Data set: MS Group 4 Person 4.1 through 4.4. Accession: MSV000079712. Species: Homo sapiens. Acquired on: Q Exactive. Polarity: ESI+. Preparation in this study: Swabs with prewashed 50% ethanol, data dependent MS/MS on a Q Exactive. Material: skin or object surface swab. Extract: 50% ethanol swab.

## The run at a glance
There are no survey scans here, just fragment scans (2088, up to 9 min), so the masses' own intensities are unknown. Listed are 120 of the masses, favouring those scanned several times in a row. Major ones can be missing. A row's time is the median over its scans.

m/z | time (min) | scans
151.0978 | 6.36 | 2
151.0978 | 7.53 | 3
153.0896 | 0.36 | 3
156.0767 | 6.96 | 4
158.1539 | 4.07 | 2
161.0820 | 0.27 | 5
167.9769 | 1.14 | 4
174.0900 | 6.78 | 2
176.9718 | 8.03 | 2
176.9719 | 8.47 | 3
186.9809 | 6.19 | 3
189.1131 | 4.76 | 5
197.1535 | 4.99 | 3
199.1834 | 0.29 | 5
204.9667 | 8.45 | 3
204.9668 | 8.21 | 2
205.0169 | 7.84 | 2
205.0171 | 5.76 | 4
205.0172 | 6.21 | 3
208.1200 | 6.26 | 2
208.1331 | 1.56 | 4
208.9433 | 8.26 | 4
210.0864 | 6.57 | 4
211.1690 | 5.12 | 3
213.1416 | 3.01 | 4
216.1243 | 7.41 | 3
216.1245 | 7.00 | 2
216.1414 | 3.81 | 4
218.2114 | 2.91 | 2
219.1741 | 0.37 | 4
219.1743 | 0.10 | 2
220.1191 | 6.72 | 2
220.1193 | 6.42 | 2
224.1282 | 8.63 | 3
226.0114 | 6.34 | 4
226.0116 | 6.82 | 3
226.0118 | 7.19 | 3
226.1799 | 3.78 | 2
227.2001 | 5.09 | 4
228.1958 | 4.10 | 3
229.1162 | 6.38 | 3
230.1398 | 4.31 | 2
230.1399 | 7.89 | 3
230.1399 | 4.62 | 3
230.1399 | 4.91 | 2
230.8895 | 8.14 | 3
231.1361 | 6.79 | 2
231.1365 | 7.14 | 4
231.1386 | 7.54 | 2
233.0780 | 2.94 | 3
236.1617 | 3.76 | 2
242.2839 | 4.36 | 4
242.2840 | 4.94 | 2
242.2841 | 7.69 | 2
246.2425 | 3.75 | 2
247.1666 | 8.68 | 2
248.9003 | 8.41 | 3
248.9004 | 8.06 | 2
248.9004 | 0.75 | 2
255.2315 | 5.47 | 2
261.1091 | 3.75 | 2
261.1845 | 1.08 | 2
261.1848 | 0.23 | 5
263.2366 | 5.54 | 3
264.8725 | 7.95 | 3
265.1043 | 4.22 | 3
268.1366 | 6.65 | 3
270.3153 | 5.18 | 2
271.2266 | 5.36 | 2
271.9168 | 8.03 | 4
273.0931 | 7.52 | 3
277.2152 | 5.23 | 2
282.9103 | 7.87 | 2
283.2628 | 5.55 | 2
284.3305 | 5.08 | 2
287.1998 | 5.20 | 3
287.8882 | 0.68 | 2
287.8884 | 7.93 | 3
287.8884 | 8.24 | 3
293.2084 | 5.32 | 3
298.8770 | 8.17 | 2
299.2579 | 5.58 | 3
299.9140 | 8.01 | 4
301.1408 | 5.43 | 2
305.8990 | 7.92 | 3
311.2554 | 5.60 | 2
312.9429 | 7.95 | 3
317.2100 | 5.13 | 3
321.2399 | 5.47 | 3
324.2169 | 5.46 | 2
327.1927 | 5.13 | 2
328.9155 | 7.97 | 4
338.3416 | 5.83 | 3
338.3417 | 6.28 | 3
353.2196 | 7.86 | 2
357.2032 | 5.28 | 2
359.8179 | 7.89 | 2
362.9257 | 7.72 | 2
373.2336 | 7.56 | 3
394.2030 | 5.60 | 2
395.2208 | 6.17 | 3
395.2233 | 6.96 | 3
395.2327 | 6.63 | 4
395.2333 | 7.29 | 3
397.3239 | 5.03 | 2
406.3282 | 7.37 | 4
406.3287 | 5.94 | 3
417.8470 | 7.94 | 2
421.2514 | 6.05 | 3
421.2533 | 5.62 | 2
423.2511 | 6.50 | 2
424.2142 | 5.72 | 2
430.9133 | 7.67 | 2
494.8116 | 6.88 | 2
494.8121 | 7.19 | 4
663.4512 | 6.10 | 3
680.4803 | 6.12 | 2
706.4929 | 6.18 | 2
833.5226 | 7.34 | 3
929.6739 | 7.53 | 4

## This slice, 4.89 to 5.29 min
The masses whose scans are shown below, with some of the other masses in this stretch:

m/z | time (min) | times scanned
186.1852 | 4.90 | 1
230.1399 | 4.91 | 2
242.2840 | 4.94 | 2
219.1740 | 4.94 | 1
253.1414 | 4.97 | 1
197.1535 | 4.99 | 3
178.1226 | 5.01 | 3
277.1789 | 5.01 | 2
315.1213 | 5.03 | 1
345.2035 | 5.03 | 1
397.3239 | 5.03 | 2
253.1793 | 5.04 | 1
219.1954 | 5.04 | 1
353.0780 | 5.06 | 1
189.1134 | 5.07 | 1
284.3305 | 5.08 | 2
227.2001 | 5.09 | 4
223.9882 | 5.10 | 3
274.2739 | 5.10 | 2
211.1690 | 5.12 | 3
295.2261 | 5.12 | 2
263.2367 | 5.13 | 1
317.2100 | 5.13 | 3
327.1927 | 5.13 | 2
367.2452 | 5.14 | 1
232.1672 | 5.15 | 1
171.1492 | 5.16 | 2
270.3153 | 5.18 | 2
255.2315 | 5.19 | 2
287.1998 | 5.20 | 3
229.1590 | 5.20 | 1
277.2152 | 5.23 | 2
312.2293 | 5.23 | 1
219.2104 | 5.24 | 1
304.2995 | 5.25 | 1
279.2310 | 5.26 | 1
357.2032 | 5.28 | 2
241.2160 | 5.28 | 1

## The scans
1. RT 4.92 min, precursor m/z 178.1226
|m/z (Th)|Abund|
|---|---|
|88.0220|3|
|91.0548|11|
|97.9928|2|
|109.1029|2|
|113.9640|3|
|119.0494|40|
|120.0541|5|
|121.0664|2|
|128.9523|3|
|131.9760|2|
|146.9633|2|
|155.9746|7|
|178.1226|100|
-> Ion formula C11H16NO+; adduct and structure open.
Peak formulas, by exact mass: 178.1226 precursor; 119.0494 C8H7O+ (C3H9N lost); 91.0548 C7H7+ (C4H9NO lost)

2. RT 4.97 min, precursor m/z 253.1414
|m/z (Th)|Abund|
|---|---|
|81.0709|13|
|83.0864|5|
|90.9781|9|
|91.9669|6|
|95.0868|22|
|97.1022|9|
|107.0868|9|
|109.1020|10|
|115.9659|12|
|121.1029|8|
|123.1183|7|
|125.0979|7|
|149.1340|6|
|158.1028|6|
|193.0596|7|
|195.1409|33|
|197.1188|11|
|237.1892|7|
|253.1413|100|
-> Best ion formula, uncertain: C12H22NaO4+. The call may need more than this one scan.

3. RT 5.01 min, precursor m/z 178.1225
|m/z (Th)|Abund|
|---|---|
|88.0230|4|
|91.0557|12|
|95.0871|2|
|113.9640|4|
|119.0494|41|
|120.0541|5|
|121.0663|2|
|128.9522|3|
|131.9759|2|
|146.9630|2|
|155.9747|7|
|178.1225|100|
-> Ion formula C11H16NO+; adduct and structure open.
Peak formulas, by exact mass: 178.1225 precursor; 119.0494 C8H7O+ (C3H9N lost)

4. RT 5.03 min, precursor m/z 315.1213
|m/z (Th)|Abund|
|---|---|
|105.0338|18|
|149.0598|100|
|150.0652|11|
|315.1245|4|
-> [M+H]+ of C18H18O5; best candidate, uncertain: Diethylene glycol dibenzoate, O=C(OCCOCCOC(=O)c1ccccc1)c1ccccc1.
Peak formulas, by exact mass: 315.1245 precursor; 149.0598 C9H9O2+ (C9H10O3 lost); 105.0338 C7H5O+
Possible structures for C18H18O5 [M+H]+ (probability): Diethylene glycol dibenzoate, O=C(OCCOCCOC(=O)c1ccccc1)c1ccccc1: 54%; none of these: 46%

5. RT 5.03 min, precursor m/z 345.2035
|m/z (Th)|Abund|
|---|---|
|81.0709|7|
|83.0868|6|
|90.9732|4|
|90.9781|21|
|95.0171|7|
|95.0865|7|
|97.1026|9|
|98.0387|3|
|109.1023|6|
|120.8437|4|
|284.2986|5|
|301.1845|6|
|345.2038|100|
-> Best ion formula, uncertain: C19H30NaO4+. Another ion of the same compound would help confirm this.

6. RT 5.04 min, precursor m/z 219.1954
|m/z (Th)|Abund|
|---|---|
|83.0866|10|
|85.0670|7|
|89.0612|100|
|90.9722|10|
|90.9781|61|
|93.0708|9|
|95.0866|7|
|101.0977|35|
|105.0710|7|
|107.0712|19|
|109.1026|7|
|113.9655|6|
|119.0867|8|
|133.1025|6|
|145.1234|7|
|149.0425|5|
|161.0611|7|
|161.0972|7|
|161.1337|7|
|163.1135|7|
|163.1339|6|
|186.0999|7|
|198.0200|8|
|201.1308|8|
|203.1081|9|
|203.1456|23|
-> Best ion formula, uncertain: C12H27O3+. The call may need more than this one scan.

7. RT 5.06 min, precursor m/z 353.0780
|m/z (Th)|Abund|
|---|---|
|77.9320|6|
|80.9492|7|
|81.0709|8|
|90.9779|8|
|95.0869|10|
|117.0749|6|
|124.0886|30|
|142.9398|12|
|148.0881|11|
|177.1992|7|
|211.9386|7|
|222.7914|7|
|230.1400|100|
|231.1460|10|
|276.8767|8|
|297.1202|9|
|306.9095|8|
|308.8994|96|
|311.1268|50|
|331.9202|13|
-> Comes out with scan 4, and the two masses fit one molecule, C18H18O5, as [M+H]+ there and [M+K]+ here. The ion is then C18H18KO5+.

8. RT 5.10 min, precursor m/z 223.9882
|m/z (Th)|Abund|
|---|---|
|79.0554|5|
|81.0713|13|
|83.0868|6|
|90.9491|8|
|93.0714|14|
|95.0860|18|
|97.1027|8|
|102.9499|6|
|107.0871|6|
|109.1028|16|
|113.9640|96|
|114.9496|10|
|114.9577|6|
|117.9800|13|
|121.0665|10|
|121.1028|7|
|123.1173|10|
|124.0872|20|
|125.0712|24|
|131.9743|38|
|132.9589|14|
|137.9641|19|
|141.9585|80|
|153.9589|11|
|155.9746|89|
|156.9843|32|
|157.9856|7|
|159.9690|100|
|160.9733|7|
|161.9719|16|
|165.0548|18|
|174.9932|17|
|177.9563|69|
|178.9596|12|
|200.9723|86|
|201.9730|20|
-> Likely inorganic or metal-containing ion.

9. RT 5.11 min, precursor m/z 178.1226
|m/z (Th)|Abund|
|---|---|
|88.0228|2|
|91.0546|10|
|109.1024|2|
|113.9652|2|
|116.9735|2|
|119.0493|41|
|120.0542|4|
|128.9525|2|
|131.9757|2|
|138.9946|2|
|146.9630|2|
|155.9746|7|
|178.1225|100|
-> Ion formula C11H16NO+; adduct and structure open.
Peak formulas, by exact mass: 178.1225 precursor; 119.0493 C8H7O+ (C3H9N lost); 91.0546 C7H7+ (C4H9NO lost)

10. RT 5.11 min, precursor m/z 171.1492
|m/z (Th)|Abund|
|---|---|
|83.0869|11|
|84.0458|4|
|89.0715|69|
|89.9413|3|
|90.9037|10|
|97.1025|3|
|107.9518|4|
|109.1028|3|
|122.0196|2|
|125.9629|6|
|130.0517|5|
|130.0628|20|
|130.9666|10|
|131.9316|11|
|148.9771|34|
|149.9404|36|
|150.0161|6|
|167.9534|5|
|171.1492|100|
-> Best ion formula, uncertain: C9H19N2O+. The call may need more than this one scan.

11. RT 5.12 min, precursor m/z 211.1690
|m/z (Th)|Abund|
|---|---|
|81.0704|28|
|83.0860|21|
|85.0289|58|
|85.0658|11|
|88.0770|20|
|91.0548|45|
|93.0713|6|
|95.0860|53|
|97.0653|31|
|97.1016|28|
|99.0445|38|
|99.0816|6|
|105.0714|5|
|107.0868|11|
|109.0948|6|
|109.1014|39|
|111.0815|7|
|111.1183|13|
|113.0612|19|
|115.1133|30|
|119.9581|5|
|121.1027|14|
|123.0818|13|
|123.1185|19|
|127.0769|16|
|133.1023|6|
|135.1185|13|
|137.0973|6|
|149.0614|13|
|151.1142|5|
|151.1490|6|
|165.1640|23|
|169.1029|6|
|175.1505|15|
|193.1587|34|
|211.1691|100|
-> Ion C13H23O2+, likely [M+H]+ of C13H22O2; structure open.
Peak formulas, by exact mass: 211.1691 precursor; 193.1587 C13H21O+ (H2O lost); 165.1640 C12H21+ (CH2O2 lost); 151.1490 C11H19+ (C2H4O2 lost); 137.0973 C9H13O+ (C4H10O lost); 133.1023 C10H13+; 111.0815 C7H11O+ (C6H12O lost); 109.1014 C8H13+ (C5H10O2 lost); 99.0816 C6H11O+ (C7H12O lost); 99.0445 C5H7O2+ (C8H16 lost); 97.1016 C7H13+ (C6H10O2 lost); 97.0653 C6H9O+ (C7H14O lost); 95.0860 C7H11+ (C6H12O2 lost); 91.0548 C7H7+; 85.0658 C5H9O+ (C8H14O lost); 85.0289 C4H5O2+ (C9H18 lost); 83.0860 C6H11+ (C7H12O2 lost); 81.0704 C6H9+ (C7H14O2 lost)

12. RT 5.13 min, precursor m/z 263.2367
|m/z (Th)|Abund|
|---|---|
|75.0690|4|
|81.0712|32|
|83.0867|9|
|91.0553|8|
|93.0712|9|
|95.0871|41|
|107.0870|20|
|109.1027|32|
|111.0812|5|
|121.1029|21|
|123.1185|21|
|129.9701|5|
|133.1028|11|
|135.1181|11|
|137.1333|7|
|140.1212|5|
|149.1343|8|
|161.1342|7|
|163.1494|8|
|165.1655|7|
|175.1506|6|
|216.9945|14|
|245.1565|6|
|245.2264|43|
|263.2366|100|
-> Ion formula C18H31O+; adduct and structure open. A better scan would help confirm this.

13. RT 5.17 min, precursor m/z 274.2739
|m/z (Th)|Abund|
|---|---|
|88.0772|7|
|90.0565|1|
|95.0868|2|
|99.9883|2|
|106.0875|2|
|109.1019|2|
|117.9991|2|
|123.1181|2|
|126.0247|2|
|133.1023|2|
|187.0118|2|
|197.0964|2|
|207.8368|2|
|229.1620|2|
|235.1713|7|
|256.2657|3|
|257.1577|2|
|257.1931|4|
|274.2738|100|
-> Best ion formula, uncertain: C16H36NO2+.

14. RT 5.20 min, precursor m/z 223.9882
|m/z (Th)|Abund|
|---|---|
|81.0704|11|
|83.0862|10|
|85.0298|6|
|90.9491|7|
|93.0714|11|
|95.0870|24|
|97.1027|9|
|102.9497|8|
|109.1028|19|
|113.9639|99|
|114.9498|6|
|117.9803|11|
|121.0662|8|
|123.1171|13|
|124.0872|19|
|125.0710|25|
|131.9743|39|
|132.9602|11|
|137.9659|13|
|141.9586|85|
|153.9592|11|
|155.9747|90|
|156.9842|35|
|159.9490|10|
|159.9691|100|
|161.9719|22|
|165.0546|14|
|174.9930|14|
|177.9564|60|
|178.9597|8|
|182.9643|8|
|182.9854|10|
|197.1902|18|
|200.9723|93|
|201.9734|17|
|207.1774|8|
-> Likely inorganic or metal-containing ion.

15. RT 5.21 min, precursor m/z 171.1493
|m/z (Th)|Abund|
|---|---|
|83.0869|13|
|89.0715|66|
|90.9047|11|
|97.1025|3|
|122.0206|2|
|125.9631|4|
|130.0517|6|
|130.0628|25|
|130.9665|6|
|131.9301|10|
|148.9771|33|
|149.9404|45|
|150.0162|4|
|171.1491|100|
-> Ion formula C9H19N2O+; adduct and structure open. A better scan would help confirm this.

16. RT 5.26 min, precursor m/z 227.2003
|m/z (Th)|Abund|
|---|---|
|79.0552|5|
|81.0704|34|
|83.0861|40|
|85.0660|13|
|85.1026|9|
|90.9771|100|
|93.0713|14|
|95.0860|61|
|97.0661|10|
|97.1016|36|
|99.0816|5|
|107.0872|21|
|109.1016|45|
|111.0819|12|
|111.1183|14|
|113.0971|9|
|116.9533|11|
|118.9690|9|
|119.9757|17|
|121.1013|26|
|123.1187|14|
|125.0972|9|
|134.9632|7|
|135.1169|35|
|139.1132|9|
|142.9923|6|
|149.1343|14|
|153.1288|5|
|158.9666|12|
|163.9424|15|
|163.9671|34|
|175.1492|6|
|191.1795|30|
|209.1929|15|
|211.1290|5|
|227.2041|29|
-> Ion C14H27O2+, likely [M+H]+ of C14H26O2; structure open.

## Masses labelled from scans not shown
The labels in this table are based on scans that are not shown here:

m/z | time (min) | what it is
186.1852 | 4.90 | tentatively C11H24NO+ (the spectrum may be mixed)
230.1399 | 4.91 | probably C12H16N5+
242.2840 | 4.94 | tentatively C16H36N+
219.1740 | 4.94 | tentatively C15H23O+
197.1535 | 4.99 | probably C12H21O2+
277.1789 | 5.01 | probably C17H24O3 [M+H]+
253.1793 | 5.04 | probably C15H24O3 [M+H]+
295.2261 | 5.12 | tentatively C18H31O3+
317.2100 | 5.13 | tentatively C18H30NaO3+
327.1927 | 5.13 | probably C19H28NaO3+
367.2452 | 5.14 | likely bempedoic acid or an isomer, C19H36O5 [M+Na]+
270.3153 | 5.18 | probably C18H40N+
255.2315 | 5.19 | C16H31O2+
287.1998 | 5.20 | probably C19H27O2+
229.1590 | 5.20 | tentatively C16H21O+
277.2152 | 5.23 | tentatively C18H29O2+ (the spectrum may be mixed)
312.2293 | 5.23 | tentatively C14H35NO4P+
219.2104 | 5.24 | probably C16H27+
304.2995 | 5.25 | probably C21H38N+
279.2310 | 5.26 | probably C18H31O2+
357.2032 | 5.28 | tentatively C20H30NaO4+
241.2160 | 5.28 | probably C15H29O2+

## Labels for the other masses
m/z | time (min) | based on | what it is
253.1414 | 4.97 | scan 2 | tentatively C12H22NaO4+
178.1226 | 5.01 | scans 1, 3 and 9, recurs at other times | C11H16NO+ (perhaps background, or a peak's tail)
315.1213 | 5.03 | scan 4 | tentatively Diethylene glycol dibenzoate, C18H18O5 [M+H]+, usually a lab contaminant
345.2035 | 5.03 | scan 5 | tentatively C19H30NaO4+
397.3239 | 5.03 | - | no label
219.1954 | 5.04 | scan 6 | tentatively C12H27O3+
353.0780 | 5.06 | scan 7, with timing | probably [M+K]+ of the molecule that gives 315.1213 (tentatively Diethylene glycol dibenzoate), usually a lab contaminant
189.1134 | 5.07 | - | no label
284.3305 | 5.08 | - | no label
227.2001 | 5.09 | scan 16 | probably C14H26O2 [M+H]+
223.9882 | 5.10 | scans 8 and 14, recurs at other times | probably an inorganic or metal-containing ion (perhaps background, or a peak's tail)
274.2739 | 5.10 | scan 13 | tentatively C16H36NO2+
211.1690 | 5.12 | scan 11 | probably C13H22O2 [M+H]+
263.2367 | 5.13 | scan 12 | probably C18H31O+
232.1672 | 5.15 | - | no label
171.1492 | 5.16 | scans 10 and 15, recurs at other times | tentatively C9H19N2O+ (perhaps background, or a peak's tail)

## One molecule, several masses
- At 5.03 min, 2 masses probably come from one molecule, tentatively Diethylene glycol dibenzoate (C18H18O5), usually a lab contaminant: 315.1213 [M+H]+ and 353.0780 [M+K]+.